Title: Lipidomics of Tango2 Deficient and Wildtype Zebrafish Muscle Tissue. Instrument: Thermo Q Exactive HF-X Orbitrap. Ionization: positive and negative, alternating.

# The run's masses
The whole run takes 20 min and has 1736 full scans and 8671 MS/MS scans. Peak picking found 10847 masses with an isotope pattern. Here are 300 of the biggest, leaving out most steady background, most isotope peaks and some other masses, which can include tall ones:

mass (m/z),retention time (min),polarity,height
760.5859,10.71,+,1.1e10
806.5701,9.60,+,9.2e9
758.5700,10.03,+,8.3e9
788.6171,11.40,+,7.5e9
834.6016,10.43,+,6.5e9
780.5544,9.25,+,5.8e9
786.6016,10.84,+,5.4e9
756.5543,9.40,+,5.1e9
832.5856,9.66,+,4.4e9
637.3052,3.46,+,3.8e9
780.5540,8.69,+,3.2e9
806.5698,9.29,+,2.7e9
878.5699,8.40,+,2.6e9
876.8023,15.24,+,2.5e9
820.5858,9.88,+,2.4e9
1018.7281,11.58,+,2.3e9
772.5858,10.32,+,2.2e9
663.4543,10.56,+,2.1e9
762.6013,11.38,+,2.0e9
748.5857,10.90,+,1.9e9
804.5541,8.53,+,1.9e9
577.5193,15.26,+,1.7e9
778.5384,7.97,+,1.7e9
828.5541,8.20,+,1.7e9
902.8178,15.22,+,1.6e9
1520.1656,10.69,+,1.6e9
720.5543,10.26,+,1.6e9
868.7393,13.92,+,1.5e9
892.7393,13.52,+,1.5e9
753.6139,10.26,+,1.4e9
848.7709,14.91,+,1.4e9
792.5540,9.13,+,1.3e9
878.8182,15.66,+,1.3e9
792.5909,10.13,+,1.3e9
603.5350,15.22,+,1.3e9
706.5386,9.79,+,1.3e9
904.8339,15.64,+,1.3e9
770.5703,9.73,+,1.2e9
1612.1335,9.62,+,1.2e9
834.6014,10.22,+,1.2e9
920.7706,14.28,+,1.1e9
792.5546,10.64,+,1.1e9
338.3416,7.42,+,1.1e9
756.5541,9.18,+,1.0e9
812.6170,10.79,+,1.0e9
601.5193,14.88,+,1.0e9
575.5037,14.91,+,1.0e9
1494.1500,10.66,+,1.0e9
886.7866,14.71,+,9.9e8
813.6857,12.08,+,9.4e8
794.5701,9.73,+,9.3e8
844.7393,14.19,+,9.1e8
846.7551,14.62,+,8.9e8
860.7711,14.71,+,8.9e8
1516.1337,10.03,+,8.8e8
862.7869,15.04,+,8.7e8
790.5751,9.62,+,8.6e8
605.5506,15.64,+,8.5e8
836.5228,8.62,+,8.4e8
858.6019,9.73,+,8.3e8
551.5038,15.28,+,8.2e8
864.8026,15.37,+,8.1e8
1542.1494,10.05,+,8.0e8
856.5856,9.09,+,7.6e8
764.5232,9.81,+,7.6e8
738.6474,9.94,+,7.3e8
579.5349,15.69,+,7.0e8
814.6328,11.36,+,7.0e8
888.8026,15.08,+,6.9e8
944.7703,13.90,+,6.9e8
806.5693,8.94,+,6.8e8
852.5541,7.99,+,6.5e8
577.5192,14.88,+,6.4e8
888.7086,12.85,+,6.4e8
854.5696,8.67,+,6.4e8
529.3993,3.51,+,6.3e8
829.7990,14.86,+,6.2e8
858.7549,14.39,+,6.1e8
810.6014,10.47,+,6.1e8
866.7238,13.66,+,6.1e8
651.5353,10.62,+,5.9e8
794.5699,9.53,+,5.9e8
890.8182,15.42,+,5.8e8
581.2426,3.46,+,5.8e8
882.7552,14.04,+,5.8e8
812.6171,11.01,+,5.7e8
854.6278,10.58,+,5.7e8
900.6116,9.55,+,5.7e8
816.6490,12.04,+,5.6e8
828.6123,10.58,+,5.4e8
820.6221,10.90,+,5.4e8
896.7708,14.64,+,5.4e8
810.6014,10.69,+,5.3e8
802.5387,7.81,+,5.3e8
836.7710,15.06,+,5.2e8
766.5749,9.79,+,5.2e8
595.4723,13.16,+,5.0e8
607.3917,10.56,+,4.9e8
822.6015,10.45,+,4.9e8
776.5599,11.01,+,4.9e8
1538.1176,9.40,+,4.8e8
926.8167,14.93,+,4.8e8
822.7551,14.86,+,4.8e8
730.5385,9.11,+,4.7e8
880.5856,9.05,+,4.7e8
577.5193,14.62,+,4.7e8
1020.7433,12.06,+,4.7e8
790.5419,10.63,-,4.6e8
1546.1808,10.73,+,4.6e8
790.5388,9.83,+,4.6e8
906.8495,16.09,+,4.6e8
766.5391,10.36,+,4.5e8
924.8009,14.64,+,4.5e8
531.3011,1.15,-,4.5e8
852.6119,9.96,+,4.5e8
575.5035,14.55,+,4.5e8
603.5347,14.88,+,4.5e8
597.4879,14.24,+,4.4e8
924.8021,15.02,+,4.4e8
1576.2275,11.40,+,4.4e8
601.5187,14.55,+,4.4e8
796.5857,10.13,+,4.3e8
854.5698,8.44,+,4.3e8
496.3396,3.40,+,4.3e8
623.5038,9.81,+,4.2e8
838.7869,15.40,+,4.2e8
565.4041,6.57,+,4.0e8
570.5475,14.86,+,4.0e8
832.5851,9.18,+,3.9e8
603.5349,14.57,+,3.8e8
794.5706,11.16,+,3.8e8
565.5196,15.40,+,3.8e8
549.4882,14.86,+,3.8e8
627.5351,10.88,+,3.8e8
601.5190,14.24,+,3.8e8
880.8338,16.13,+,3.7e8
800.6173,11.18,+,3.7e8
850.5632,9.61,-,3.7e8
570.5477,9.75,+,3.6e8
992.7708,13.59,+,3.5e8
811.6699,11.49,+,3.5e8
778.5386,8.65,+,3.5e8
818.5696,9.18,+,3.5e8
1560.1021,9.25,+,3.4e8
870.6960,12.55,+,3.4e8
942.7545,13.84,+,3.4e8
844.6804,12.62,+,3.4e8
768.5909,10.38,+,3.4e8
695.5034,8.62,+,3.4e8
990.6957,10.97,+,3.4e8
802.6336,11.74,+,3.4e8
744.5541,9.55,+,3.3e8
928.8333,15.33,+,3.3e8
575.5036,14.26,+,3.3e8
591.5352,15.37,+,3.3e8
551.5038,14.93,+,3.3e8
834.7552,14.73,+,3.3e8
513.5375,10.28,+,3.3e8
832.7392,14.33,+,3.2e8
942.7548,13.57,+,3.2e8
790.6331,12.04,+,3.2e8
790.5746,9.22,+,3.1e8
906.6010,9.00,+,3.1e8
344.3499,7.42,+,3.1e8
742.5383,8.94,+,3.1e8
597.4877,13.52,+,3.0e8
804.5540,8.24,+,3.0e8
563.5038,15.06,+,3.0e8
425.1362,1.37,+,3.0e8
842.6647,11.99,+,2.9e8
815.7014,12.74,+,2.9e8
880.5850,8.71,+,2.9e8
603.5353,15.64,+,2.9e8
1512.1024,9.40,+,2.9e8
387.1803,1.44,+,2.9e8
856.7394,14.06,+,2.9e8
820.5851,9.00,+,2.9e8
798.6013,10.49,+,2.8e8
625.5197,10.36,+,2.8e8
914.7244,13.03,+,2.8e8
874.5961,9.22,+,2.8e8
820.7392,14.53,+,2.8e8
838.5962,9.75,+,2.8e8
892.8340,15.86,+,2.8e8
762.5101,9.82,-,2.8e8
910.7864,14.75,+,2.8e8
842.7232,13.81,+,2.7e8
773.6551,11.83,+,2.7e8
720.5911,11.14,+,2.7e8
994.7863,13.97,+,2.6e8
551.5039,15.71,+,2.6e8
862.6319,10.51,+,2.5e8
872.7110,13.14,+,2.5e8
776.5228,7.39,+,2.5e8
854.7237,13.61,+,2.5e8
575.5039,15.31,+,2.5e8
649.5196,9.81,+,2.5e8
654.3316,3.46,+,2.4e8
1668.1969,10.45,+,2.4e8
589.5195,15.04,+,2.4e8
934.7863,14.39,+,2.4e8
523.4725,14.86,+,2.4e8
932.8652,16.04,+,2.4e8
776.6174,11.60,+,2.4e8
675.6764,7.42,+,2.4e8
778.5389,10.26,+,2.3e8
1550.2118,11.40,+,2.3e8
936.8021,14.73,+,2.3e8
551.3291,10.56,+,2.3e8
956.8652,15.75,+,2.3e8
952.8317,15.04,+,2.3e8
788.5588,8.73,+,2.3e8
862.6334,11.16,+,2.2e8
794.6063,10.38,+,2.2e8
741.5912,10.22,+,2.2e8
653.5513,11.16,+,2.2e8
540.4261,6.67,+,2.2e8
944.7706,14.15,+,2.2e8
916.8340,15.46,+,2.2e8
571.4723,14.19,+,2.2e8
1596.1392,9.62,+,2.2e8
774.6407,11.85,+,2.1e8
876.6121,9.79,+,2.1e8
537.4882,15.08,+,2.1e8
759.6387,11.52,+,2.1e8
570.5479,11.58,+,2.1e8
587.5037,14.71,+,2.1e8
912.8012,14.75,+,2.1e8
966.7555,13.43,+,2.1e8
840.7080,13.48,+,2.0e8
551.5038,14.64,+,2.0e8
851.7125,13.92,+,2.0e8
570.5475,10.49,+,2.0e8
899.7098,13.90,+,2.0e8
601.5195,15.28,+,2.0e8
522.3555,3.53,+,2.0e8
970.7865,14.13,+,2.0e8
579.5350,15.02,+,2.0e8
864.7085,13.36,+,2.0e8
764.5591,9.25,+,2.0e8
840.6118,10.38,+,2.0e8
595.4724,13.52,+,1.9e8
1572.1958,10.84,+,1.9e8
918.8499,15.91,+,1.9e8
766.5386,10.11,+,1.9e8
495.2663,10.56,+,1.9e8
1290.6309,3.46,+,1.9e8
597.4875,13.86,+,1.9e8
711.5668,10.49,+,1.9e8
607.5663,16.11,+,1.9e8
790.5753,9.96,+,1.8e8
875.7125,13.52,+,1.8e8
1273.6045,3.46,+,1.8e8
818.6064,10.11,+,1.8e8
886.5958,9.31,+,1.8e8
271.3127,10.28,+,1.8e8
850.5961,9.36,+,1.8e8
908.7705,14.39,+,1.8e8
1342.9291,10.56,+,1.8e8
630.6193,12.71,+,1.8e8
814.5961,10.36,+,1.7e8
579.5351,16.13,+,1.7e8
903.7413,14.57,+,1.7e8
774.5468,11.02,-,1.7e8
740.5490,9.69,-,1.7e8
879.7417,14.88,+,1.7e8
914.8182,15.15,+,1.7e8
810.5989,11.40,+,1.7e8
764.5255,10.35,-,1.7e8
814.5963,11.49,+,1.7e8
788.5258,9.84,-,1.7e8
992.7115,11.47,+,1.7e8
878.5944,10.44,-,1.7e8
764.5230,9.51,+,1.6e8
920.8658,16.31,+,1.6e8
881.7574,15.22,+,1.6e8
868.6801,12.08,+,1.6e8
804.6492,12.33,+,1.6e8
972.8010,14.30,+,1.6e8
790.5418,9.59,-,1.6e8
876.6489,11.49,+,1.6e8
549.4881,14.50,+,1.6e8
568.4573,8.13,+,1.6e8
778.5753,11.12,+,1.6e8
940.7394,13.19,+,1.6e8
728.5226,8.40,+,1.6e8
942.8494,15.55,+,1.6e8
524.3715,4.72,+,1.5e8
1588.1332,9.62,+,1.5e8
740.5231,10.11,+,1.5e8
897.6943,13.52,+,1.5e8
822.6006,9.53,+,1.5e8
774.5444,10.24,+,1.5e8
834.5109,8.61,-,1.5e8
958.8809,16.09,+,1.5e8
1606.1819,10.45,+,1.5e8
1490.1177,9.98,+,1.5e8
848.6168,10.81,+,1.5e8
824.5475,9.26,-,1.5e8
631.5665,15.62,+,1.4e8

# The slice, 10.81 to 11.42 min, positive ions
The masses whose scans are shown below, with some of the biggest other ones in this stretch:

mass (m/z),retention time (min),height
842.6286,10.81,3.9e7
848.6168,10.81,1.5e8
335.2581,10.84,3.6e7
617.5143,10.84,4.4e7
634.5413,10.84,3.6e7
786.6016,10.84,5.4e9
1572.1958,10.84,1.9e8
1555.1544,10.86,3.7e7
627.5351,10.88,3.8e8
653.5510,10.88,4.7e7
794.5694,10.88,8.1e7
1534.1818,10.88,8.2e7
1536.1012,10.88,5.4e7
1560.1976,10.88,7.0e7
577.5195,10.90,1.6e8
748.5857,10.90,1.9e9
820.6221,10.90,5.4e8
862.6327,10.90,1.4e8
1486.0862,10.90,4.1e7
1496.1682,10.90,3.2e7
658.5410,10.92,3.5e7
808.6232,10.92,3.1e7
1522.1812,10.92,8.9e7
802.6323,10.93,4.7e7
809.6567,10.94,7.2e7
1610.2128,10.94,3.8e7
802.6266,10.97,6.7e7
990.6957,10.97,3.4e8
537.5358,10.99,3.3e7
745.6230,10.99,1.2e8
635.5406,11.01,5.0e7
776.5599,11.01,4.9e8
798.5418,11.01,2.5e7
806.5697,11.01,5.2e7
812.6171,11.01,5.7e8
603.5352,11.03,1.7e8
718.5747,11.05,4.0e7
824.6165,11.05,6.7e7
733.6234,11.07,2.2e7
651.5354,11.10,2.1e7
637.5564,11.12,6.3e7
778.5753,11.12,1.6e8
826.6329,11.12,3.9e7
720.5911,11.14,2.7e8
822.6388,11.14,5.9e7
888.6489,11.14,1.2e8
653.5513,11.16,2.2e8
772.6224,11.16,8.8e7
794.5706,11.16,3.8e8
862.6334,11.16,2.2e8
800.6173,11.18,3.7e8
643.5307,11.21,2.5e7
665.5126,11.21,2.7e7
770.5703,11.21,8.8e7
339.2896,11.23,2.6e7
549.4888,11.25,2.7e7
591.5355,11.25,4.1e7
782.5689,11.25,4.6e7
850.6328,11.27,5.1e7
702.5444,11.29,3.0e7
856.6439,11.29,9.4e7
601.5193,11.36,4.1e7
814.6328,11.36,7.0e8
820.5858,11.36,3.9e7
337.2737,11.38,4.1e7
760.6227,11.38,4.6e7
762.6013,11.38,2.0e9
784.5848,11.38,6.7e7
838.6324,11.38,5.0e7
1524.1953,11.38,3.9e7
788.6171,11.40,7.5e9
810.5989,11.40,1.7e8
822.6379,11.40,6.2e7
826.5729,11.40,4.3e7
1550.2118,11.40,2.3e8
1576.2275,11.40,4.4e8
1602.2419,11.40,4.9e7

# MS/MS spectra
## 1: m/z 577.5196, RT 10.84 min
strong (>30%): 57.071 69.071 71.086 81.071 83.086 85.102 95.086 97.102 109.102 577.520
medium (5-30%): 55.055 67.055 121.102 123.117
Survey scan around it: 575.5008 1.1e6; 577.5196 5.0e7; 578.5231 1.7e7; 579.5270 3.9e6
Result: Ion formula C37H69O4+; adduct and structure open. Likely class: Glycerolipids.
Fragment ions: m/z 55.055 C4H7+ | m/z 57.071 C4H9+ | m/z 67.055 C5H7+ | m/z 69.071 C5H9+ | m/z 71.086 C5H11+ | m/z 81.071 C6H9+ | m/z 83.086 C6H11+ | m/z 85.102 C6H13+ | m/z 95.086 C7H11+ | m/z 97.102 C7H13+ | m/z 109.102 C8H13+ | m/z 121.102 C9H13+ | m/z 123.117 C9H15+ | m/z 577.520 C37H69O4+ (precursor)

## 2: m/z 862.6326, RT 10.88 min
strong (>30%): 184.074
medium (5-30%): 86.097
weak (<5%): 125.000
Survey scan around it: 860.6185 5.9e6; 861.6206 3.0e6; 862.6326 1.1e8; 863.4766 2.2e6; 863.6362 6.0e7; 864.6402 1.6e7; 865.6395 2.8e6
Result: Likely formula C50H88NO8P ([M+H]+, ion C50H89NO8P+). Likely class: Glycerophospholipids.
Fragment ions: m/z 86.097 C5H12N+ | m/z 184.074 C5H15NO4P+

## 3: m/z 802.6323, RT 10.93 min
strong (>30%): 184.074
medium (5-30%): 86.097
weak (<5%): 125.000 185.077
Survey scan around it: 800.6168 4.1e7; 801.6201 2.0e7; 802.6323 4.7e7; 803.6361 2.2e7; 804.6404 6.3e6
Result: PC 37:1, C45H88NO8P, [M+H]+; phosphatidylcholine by its class-specific fragments.
Fragment ions: m/z 86.097 C5H12N+ | m/z 184.074 C5H15NO4P+

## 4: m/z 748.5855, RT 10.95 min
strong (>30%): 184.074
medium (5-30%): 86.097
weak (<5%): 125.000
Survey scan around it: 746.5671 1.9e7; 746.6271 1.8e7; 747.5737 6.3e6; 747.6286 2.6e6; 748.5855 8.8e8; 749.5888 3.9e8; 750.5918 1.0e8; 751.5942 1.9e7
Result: phosphatidylcholine; PC 33:0; C41H82NO8P; [M+H]+.
Fragment ions: m/z 86.097 C5H12N+ | m/z 184.074 C5H15NO4P+

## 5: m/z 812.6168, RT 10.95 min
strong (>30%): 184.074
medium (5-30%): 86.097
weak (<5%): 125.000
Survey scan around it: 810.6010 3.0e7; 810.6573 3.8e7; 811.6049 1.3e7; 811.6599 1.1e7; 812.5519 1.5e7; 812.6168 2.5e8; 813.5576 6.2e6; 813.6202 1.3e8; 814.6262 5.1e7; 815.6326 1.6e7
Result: [M+H]+ of PC 38:3, C46H86NO8P (rule-based lipid annotation).
Fragment ions: m/z 86.097 C5H12N+ | m/z 184.074 C5H15NO4P+

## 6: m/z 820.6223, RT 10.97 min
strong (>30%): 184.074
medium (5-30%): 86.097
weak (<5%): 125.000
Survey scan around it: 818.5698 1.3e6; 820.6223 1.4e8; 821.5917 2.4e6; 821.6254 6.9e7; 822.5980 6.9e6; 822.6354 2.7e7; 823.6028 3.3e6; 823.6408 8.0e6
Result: Likely formula C48H86NO7P ([M+H]+, ion C48H87NO7P+). Likely class: Glycerophospholipids.
Fragment ions: m/z 86.097 C5H12N+ | m/z 184.074 C5H15NO4P+

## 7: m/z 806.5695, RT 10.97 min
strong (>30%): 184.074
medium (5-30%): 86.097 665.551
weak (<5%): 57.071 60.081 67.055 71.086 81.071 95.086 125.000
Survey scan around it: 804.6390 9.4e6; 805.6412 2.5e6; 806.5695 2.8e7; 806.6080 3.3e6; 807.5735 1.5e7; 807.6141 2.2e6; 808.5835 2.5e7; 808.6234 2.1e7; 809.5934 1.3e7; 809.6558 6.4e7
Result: Ion formula C46H81NO8P+; adduct and structure open. Likely class: Glycerophospholipids.
Fragment ions: m/z 86.097 C5H12N+ | m/z 184.074 C5H15NO4P+

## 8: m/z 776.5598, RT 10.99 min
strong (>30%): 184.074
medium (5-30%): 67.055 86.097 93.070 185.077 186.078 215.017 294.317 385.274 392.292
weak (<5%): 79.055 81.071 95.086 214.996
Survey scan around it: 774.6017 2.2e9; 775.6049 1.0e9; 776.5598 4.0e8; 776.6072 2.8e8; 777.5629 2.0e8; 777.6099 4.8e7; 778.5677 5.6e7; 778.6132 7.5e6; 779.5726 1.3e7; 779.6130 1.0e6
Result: Ion formula C45H79NO7P+; adduct and structure open.
Fragment ions: m/z 67.055 C5H7+ | m/z 79.055 C6H7+ | m/z 81.071 C6H9+ | m/z 86.097 C5H12N+ | m/z 93.070 C7H9+ | m/z 95.086 C7H11+ | m/z 184.074 C5H15NO4P+ | m/z 294.317 C20H40N+

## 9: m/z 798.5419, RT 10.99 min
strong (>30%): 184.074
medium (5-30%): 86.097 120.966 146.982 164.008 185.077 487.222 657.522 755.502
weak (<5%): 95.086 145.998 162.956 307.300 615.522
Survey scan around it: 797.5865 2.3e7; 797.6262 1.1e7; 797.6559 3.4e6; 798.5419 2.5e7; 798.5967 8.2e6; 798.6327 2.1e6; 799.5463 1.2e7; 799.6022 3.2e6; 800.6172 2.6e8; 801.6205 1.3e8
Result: Ion formula C42H82KNO8P+; adduct and structure open. Likely class: Glycerophospholipids. This ion alone may not settle the call.
Fragment ions: m/z 86.097 C5H12N+ | m/z 162.956 C2H5KO4P+ | m/z 487.222 C22H41KO7P+ | m/z 755.502 C40H77KO8P+ (loss of C2H5N)

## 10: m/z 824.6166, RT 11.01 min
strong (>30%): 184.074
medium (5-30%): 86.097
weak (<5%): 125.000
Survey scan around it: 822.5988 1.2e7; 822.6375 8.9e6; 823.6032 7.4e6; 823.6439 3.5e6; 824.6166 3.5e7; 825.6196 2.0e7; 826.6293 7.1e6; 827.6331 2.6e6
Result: Ion formula C47H87NO8P+; adduct and structure open.
Fragment ions: m/z 86.097 C5H12N+ | m/z 184.074 C5H15NO4P+

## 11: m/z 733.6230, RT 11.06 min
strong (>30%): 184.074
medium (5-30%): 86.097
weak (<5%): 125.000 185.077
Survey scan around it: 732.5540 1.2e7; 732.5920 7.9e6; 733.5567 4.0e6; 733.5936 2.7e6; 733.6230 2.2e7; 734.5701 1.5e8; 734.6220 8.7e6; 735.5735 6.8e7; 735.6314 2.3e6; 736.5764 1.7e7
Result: Lipid: SM 36:0;O2 (C41H85N2O6P, [M+H]+). Only the total of carbons and double bonds is known.
Fragment ions: m/z 86.097 C5H12N+ | m/z 184.074 C5H15NO4P+

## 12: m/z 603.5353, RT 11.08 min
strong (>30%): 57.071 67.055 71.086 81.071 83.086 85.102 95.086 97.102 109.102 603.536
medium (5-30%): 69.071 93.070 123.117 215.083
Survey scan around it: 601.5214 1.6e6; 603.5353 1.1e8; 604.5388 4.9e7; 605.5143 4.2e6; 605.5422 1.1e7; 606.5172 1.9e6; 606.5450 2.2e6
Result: Ion formula C39H71O4+; adduct and structure open.
Fragment ions: m/z 57.071 C4H9+ | m/z 67.055 C5H7+ | m/z 69.071 C5H9+ | m/z 71.086 C5H11+ | m/z 81.071 C6H9+ | m/z 83.086 C6H11+ | m/z 85.102 C6H13+ | m/z 93.070 C7H9+ | m/z 95.086 C7H11+ | m/z 97.102 C7H13+ | m/z 109.102 C8H13+ | m/z 123.117 C9H15+ | m/z 603.536 C39H71O4+ (precursor)

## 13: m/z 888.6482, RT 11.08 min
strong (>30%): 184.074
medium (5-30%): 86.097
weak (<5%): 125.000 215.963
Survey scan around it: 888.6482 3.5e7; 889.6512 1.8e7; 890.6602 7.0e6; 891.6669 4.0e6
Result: [M+H]+ of PC 44:7, C52H90NO8P (rule-based lipid annotation). Only the total of carbons and double bonds is known.
Fragment ions: m/z 86.097 C5H12N+ | m/z 184.074 C5H15NO4P+

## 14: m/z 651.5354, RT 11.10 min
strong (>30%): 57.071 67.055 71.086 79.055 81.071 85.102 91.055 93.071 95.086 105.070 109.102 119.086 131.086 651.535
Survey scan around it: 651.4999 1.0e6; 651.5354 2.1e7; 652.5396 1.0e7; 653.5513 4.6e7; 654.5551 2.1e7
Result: Best ion formula, uncertain: C43H71O4+.
Fragment ions: m/z 57.071 C4H9+ | m/z 67.055 C5H7+ | m/z 71.086 C5H11+ | m/z 79.055 C6H7+ | m/z 81.071 C6H9+ | m/z 85.102 C6H13+ | m/z 91.055 C7H7+ | m/z 93.071 C7H9+ | m/z 95.086 C7H11+ | m/z 105.070 C8H9+ | m/z 109.102 C8H13+ | m/z 119.086 C9H11+ | m/z 131.086 C10H11+ | m/z 651.535 C43H71O4+ (precursor)

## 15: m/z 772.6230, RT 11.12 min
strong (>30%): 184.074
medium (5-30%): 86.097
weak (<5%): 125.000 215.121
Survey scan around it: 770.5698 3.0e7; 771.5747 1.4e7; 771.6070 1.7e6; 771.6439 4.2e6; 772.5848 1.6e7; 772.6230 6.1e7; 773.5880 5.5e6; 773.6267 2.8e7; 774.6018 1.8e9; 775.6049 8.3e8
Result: Level 3: PC O-36:2 | C44H86NO7P | [M+H]+.
Fragment ions: m/z 86.097 C5H12N+ | m/z 184.074 C5H15NO4P+

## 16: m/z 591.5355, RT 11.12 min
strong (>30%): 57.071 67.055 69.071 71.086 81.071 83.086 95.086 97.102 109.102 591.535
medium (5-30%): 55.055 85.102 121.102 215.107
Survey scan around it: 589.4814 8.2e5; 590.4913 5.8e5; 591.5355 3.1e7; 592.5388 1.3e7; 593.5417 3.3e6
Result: Ion formula C38H71O4+; adduct and structure open. Likely class: Glycerolipids.
Fragment ions: m/z 55.055 C4H7+ | m/z 57.071 C4H9+ | m/z 67.055 C5H7+ | m/z 69.071 C5H9+ | m/z 71.086 C5H11+ | m/z 81.071 C6H9+ | m/z 83.086 C6H11+ | m/z 85.102 C6H13+ | m/z 95.086 C7H11+ | m/z 97.102 C7H13+ | m/z 109.102 C8H13+ | m/z 121.102 C9H13+ | m/z 591.535 C38H71O4+ (precursor)

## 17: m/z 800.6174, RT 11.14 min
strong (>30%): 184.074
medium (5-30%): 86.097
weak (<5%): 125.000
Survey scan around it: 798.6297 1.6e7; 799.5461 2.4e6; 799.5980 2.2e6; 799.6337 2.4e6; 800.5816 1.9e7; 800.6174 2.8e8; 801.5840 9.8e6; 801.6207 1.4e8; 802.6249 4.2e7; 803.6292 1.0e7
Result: Ion formula C45H87NO8P+; adduct and structure open. Likely class: Glycerophospholipids.
Fragment ions: m/z 86.097 C5H12N+ | m/z 184.074 C5H15NO4P+

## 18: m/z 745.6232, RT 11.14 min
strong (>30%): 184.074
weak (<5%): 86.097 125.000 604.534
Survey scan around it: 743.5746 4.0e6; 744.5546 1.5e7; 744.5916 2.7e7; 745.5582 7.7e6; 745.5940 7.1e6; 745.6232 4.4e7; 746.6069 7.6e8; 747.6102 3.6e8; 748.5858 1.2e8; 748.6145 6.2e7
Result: Lipid: SM 37:1;O2 (C42H85N2O6P, [M+H]+). Only the total of carbons and double bonds is known.
Fragment ions: m/z 86.097 C5H12N+ | m/z 184.074 C5H15NO4P+

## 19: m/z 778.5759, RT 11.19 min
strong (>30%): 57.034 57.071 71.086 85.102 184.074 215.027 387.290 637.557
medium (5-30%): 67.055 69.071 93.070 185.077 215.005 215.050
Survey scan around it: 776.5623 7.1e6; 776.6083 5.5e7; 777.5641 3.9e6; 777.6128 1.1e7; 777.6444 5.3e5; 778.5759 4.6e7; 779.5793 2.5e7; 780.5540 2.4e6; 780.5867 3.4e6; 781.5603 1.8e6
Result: Best ion formula, uncertain: C45H81NO7P+. Likely class: Glycerophospholipids.
Fragment ions: m/z 57.034 C3H5O+ | m/z 57.071 C4H9+ | m/z 67.055 C5H7+ | m/z 69.071 C5H9+ | m/z 71.086 C5H11+ | m/z 85.102 C6H13+ | m/z 93.070 C7H9+ | m/z 184.074 C5H15NO4P+ | m/z 387.290 C25H39O3+ | m/z 637.557 C43H73O3+

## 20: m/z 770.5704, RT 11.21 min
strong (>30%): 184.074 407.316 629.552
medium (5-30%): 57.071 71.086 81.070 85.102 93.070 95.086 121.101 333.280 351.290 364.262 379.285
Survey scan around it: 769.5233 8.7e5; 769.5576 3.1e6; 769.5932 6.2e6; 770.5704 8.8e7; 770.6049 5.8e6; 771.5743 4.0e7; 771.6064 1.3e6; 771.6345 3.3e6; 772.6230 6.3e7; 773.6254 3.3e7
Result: Ion formula C43H81NO8P+; adduct and structure open. Likely class: Glycerophospholipids.
Fragment ions: m/z 57.071 C4H9+ | m/z 71.086 C5H11+ | m/z 81.070 C6H9+ | m/z 85.102 C6H13+ | m/z 93.070 C7H9+ | m/z 95.086 C7H11+ | m/z 121.101 C9H13+ | m/z 184.074 C5H15NO4P+ | m/z 333.280 C22H37O2+ | m/z 351.290 C22H39O3+ | m/z 364.262 C18H39NO4P+ | m/z 379.285 C23H39O4+ | m/z 407.316 C25H43O4+ | m/z 629.552 C41H73O4+

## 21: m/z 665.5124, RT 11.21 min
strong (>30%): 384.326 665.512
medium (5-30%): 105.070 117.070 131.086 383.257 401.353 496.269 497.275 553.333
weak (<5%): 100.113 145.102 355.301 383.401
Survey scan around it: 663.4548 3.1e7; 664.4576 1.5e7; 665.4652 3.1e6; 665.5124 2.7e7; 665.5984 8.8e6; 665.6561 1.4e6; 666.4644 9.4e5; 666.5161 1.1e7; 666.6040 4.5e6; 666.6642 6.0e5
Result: Best ion formula, uncertain: C41H70NaO5+.
Fragment ions: m/z 105.070 C8H9+ | m/z 117.070 C9H9+ | m/z 131.086 C10H11+ | m/z 145.102 C11H13+ | m/z 355.301 C25H39O+ | m/z 383.257 C23H36NaO3+ | m/z 665.512 C41H70NaO5+ (precursor)

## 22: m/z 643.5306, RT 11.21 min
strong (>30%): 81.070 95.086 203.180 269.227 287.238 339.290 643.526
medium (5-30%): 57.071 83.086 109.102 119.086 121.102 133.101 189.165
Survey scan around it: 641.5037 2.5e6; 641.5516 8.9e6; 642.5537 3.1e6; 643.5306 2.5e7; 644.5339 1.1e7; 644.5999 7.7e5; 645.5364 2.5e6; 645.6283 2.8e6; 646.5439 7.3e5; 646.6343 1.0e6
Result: Likely formula C41H70O5 ([M+H]+, ion C41H71O5+). Likely class: Glycerolipids.
Fragment ions: m/z 57.071 C4H9+ | m/z 81.070 C6H9+ | m/z 83.086 C6H11+ | m/z 95.086 C7H11+ | m/z 109.102 C8H13+ | m/z 119.086 C9H11+ | m/z 121.102 C9H13+ | m/z 133.101 C10H13+ | m/z 189.165 C14H21+ | m/z 203.180 C15H23+ | m/z 269.227 C20H29+ | m/z 287.238 C20H31O+ | m/z 339.290 C21H39O3+ | m/z 643.526 C41H71O5+ (precursor)

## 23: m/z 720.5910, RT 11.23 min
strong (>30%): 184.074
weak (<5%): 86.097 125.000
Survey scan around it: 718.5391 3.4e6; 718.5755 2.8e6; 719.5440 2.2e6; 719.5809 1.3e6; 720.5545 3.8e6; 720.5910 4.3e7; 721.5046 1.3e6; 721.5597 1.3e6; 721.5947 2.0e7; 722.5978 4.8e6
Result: ether phosphatidylcholine; PC O-32:0; C40H82NO7P; [M+H]+. Sum composition; the individual chains are not resolved.
Fragment ions: m/z 86.097 C5H12N+ | m/z 184.074 C5H15NO4P+

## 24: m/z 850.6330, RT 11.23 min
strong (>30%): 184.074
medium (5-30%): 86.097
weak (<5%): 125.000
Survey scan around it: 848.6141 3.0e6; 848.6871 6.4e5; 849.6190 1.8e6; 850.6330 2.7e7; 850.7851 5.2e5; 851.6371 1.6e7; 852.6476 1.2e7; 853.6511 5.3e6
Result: Ion formula C49H89NO8P+; adduct and structure open. Likely class: Glycerophospholipids.
Fragment ions: m/z 86.097 C5H12N+ | m/z 184.074 C5H15NO4P+

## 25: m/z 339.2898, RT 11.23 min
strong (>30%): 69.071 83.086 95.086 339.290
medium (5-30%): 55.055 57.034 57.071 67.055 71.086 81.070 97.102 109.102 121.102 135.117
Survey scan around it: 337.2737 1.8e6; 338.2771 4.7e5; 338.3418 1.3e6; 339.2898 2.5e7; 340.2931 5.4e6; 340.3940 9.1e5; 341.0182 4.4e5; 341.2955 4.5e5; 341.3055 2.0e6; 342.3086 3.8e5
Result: Ion formula C21H39O3+; adduct and structure open. Likely class: Glycerolipids.
Fragment ions: m/z 55.055 C4H7+ | m/z 57.034 C3H5O+ | m/z 57.071 C4H9+ | m/z 67.055 C5H7+ | m/z 69.071 C5H9+ | m/z 71.086 C5H11+ | m/z 81.070 C6H9+ | m/z 83.086 C6H11+ | m/z 95.086 C7H11+ | m/z 97.102 C7H13+ | m/z 109.102 C8H13+ | m/z 121.102 C9H13+ | m/z 135.117 C10H15+ | m/z 339.290 C21H39O3+ (precursor)

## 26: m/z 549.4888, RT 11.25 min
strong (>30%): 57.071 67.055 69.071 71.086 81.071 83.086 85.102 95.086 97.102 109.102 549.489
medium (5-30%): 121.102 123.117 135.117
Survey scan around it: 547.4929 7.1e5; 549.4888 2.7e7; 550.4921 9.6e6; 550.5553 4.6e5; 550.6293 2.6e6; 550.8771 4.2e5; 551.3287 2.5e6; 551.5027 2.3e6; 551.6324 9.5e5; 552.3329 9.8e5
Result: Likely formula C35H66O5 ([M+H-H2O]+, ion C35H65O4+). Likely class: Glycerolipids.
Fragment ions: m/z 57.071 C4H9+ | m/z 67.055 C5H7+ | m/z 69.071 C5H9+ | m/z 71.086 C5H11+ | m/z 81.071 C6H9+ | m/z 83.086 C6H11+ | m/z 85.102 C6H13+ | m/z 95.086 C7H11+ | m/z 97.102 C7H13+ | m/z 109.102 C8H13+ | m/z 121.102 C9H13+ | m/z 123.117 C9H15+ | m/z 135.117 C10H15+ | m/z 549.489 C35H65O4+ (precursor)

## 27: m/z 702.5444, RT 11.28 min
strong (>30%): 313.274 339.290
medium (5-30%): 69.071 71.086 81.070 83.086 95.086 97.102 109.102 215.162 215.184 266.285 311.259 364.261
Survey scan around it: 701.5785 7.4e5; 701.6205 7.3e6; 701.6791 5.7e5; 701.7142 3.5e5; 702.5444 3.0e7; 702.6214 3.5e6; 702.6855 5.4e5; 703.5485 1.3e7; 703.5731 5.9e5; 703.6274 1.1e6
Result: Ion formula C39H77NO7P+; adduct and structure open. Likely class: Glycerophospholipids.
Fragment ions: m/z 69.071 C5H9+ | m/z 71.086 C5H11+ | m/z 81.070 C6H9+ | m/z 83.086 C6H11+ | m/z 95.086 C7H11+ | m/z 97.102 C7H13+ | m/z 109.102 C8H13+ | m/z 266.285 C18H36N+ | m/z 311.259 C19H35O3+ | m/z 313.274 C19H37O3+ | m/z 339.290 C21H39O3+ | m/z 364.261 C18H39NO4P+

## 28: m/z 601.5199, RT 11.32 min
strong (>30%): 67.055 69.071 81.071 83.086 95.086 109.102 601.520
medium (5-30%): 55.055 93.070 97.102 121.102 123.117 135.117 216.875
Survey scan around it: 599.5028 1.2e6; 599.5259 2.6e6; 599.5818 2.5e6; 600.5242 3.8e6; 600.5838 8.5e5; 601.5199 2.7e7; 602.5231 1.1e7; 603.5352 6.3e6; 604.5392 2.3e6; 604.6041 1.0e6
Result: Ion formula C39H69O4+; adduct and structure open. Likely class: Glycerolipids.
Fragment ions: m/z 55.055 C4H7+ | m/z 67.055 C5H7+ | m/z 69.071 C5H9+ | m/z 81.071 C6H9+ | m/z 83.086 C6H11+ | m/z 93.070 C7H9+ | m/z 95.086 C7H11+ | m/z 97.102 C7H13+ | m/z 109.102 C8H13+ | m/z 121.102 C9H13+ | m/z 123.117 C9H15+ | m/z 135.117 C10H15+ | m/z 601.520 C39H69O4+ (precursor)

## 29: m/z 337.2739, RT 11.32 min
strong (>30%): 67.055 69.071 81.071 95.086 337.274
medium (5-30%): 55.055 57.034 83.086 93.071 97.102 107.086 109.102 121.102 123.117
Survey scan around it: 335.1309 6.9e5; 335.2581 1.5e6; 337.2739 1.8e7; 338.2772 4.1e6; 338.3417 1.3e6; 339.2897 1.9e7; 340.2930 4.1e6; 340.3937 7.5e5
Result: Ion formula C21H37O3+; adduct and structure open.
Fragment ions: m/z 55.055 C4H7+ | m/z 57.034 C3H5O+ | m/z 67.055 C5H7+ | m/z 69.071 C5H9+ | m/z 81.071 C6H9+ | m/z 83.086 C6H11+ | m/z 93.071 C7H9+ | m/z 95.086 C7H11+ | m/z 97.102 C7H13+ | m/z 107.086 C8H11+ | m/z 109.102 C8H13+ | m/z 121.102 C9H13+ | m/z 123.117 C9H15+ | m/z 337.274 C21H37O3+ (precursor)

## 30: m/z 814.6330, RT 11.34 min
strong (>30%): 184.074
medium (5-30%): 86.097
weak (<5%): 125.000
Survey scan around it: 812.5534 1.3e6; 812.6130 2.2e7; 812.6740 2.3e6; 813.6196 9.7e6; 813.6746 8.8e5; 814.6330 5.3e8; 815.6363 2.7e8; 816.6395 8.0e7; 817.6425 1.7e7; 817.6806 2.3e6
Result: Likely formula C46H88NO8P ([M+H]+, ion C46H89NO8P+). Likely class: Glycerophospholipids.
Fragment ions: m/z 86.097 C5H12N+ | m/z 184.074 C5H15NO4P+

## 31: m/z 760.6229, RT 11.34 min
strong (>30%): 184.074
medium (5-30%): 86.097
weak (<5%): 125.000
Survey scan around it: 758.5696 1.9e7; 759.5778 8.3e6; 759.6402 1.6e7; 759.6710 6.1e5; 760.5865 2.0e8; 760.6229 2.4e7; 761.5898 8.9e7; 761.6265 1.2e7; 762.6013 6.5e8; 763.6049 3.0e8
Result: Lipid PC O-35:1 (C43H86NO7P, [M+H]+); chains and positions are not fixed.
Fragment ions: m/z 86.097 C5H12N+ | m/z 184.074 C5H15NO4P+

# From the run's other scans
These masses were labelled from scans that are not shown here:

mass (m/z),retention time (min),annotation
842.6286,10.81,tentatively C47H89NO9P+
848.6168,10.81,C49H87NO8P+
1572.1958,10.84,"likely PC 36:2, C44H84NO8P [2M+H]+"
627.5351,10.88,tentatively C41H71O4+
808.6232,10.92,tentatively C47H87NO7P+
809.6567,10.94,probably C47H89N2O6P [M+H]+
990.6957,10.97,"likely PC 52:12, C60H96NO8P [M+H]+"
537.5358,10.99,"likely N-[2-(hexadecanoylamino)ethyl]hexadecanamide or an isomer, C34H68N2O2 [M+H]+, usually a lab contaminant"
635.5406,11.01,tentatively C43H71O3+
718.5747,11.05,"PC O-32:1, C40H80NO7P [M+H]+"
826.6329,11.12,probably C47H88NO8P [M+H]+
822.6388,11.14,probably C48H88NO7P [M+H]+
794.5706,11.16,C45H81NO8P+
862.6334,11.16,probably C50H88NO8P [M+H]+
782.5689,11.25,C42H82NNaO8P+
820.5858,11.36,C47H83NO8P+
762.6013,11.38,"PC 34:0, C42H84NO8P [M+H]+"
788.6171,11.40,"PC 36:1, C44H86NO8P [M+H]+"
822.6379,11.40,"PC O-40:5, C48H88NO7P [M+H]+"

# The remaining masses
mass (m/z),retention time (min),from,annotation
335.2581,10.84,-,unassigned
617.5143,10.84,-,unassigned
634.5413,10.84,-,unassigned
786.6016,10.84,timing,probably [M+H]+ of the molecule that gives 1572.1958 (likely PC 36:2)
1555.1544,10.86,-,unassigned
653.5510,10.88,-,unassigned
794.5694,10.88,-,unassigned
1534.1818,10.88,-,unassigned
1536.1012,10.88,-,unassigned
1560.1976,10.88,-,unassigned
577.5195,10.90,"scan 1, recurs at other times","C37H69O4+ (perhaps background, or a peak's tail)"
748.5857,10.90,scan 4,"PC 33:0, C41H82NO8P [M+H]+"
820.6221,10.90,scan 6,probably C48H86NO7P [M+H]+
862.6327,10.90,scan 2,probably C50H88NO8P [M+H]+
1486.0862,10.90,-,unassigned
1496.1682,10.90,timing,probably [2M+H]+ of the molecule that gives 748.5857 (PC 33:0)
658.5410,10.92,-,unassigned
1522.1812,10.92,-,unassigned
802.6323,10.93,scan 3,"PC 37:1, C45H88NO8P [M+H]+"
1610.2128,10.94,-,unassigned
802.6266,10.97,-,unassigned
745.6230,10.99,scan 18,"SM 37:1;O2, C42H85N2O6P [M+H]+"
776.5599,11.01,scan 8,C45H79NO7P+
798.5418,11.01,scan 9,probably C42H82KNO8P+
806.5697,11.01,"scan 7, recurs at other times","C46H81NO8P+ (perhaps background, or a peak's tail)"
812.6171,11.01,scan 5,"PC 38:3, C46H86NO8P [M+H]+"
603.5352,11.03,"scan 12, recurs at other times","C39H71O4+ (perhaps background, or a peak's tail)"
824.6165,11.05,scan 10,C47H87NO8P+
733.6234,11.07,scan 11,"SM 36:0;O2, C41H85N2O6P [M+H]+"
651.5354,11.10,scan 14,tentatively C43H71O4+
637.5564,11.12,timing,probably an in-source fragment of the molecule that gives 778.5753 (tentatively C45H81NO7P+)
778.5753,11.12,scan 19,tentatively C45H81NO7P+
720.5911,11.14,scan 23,"PC O-32:0, C40H82NO7P [M+H]+"
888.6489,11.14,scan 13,"PC 44:7, C52H90NO8P [M+H]+"
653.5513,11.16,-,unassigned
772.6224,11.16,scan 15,"PC O-36:2, C44H86NO7P [M+H]+"
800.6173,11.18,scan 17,C45H87NO8P+
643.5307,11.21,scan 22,probably C41H70O5 [M+H]+
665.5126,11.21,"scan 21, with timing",probably [M+Na]+ of the molecule that gives 643.5307 (C41H70O5)
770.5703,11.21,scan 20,C43H81NO8P+
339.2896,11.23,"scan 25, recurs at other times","C21H39O3+ (perhaps background, or a peak's tail)"
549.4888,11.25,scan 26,probably C35H66O5 [M+H-H2O]+
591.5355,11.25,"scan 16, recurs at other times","C38H71O4+ (perhaps background, or a peak's tail)"
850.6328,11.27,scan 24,C49H89NO8P+
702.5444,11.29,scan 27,C39H77NO7P+
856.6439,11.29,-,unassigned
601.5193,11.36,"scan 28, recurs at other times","C39H69O4+ (perhaps background, or a peak's tail)"
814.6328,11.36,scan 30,probably C46H88NO8P [M+H]+
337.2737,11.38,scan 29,C21H37O3+
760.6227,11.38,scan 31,"PC O-35:1, C43H86NO7P [M+H]+"
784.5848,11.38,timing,probably [M+Na]+ of the molecule that gives 762.6013 (PC 34:0)
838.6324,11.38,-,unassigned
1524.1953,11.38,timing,probably [2M+H]+ of the molecule that gives 762.6013 (PC 34:0)
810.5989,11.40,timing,probably [M+Na]+ of the molecule that gives 788.6171 (PC 36:1)
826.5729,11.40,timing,probably [M+K]+ of the molecule that gives 788.6171 (PC 36:1)
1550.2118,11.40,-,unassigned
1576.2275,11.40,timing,probably [2M+H]+ of the molecule that gives 788.6171 (PC 36:1)
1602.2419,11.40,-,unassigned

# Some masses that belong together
- At 10.84 min, 2 masses probably come from one molecule, likely PC 36:2 (C44H84NO8P): 1572.1958 [2M+H]+ and 786.6016 [M+H]+.
- At 10.90 min, 2 masses probably come from one molecule, PC 33:0 (C41H82NO8P): 748.5857 [M+H]+ and 1496.1682 [2M+H]+.
- At 11.21 min, 2 masses probably come from one molecule, C41H70O5: 643.5307 [M+H]+ and 665.5126 [M+Na]+.
- At 11.38 min, 3 masses probably come from one molecule, PC 34:0 (C42H84NO8P): 762.6013 [M+H]+, 784.5848 [M+Na]+ and 1524.1953 [2M+H]+.
- At 11.40 min, 4 masses probably come from one molecule, PC 36:1 (C44H86NO8P): 788.6171 [M+H]+, 810.5989 [M+Na]+, 826.5729 [M+K]+ and 1576.2275 [2M+H]+.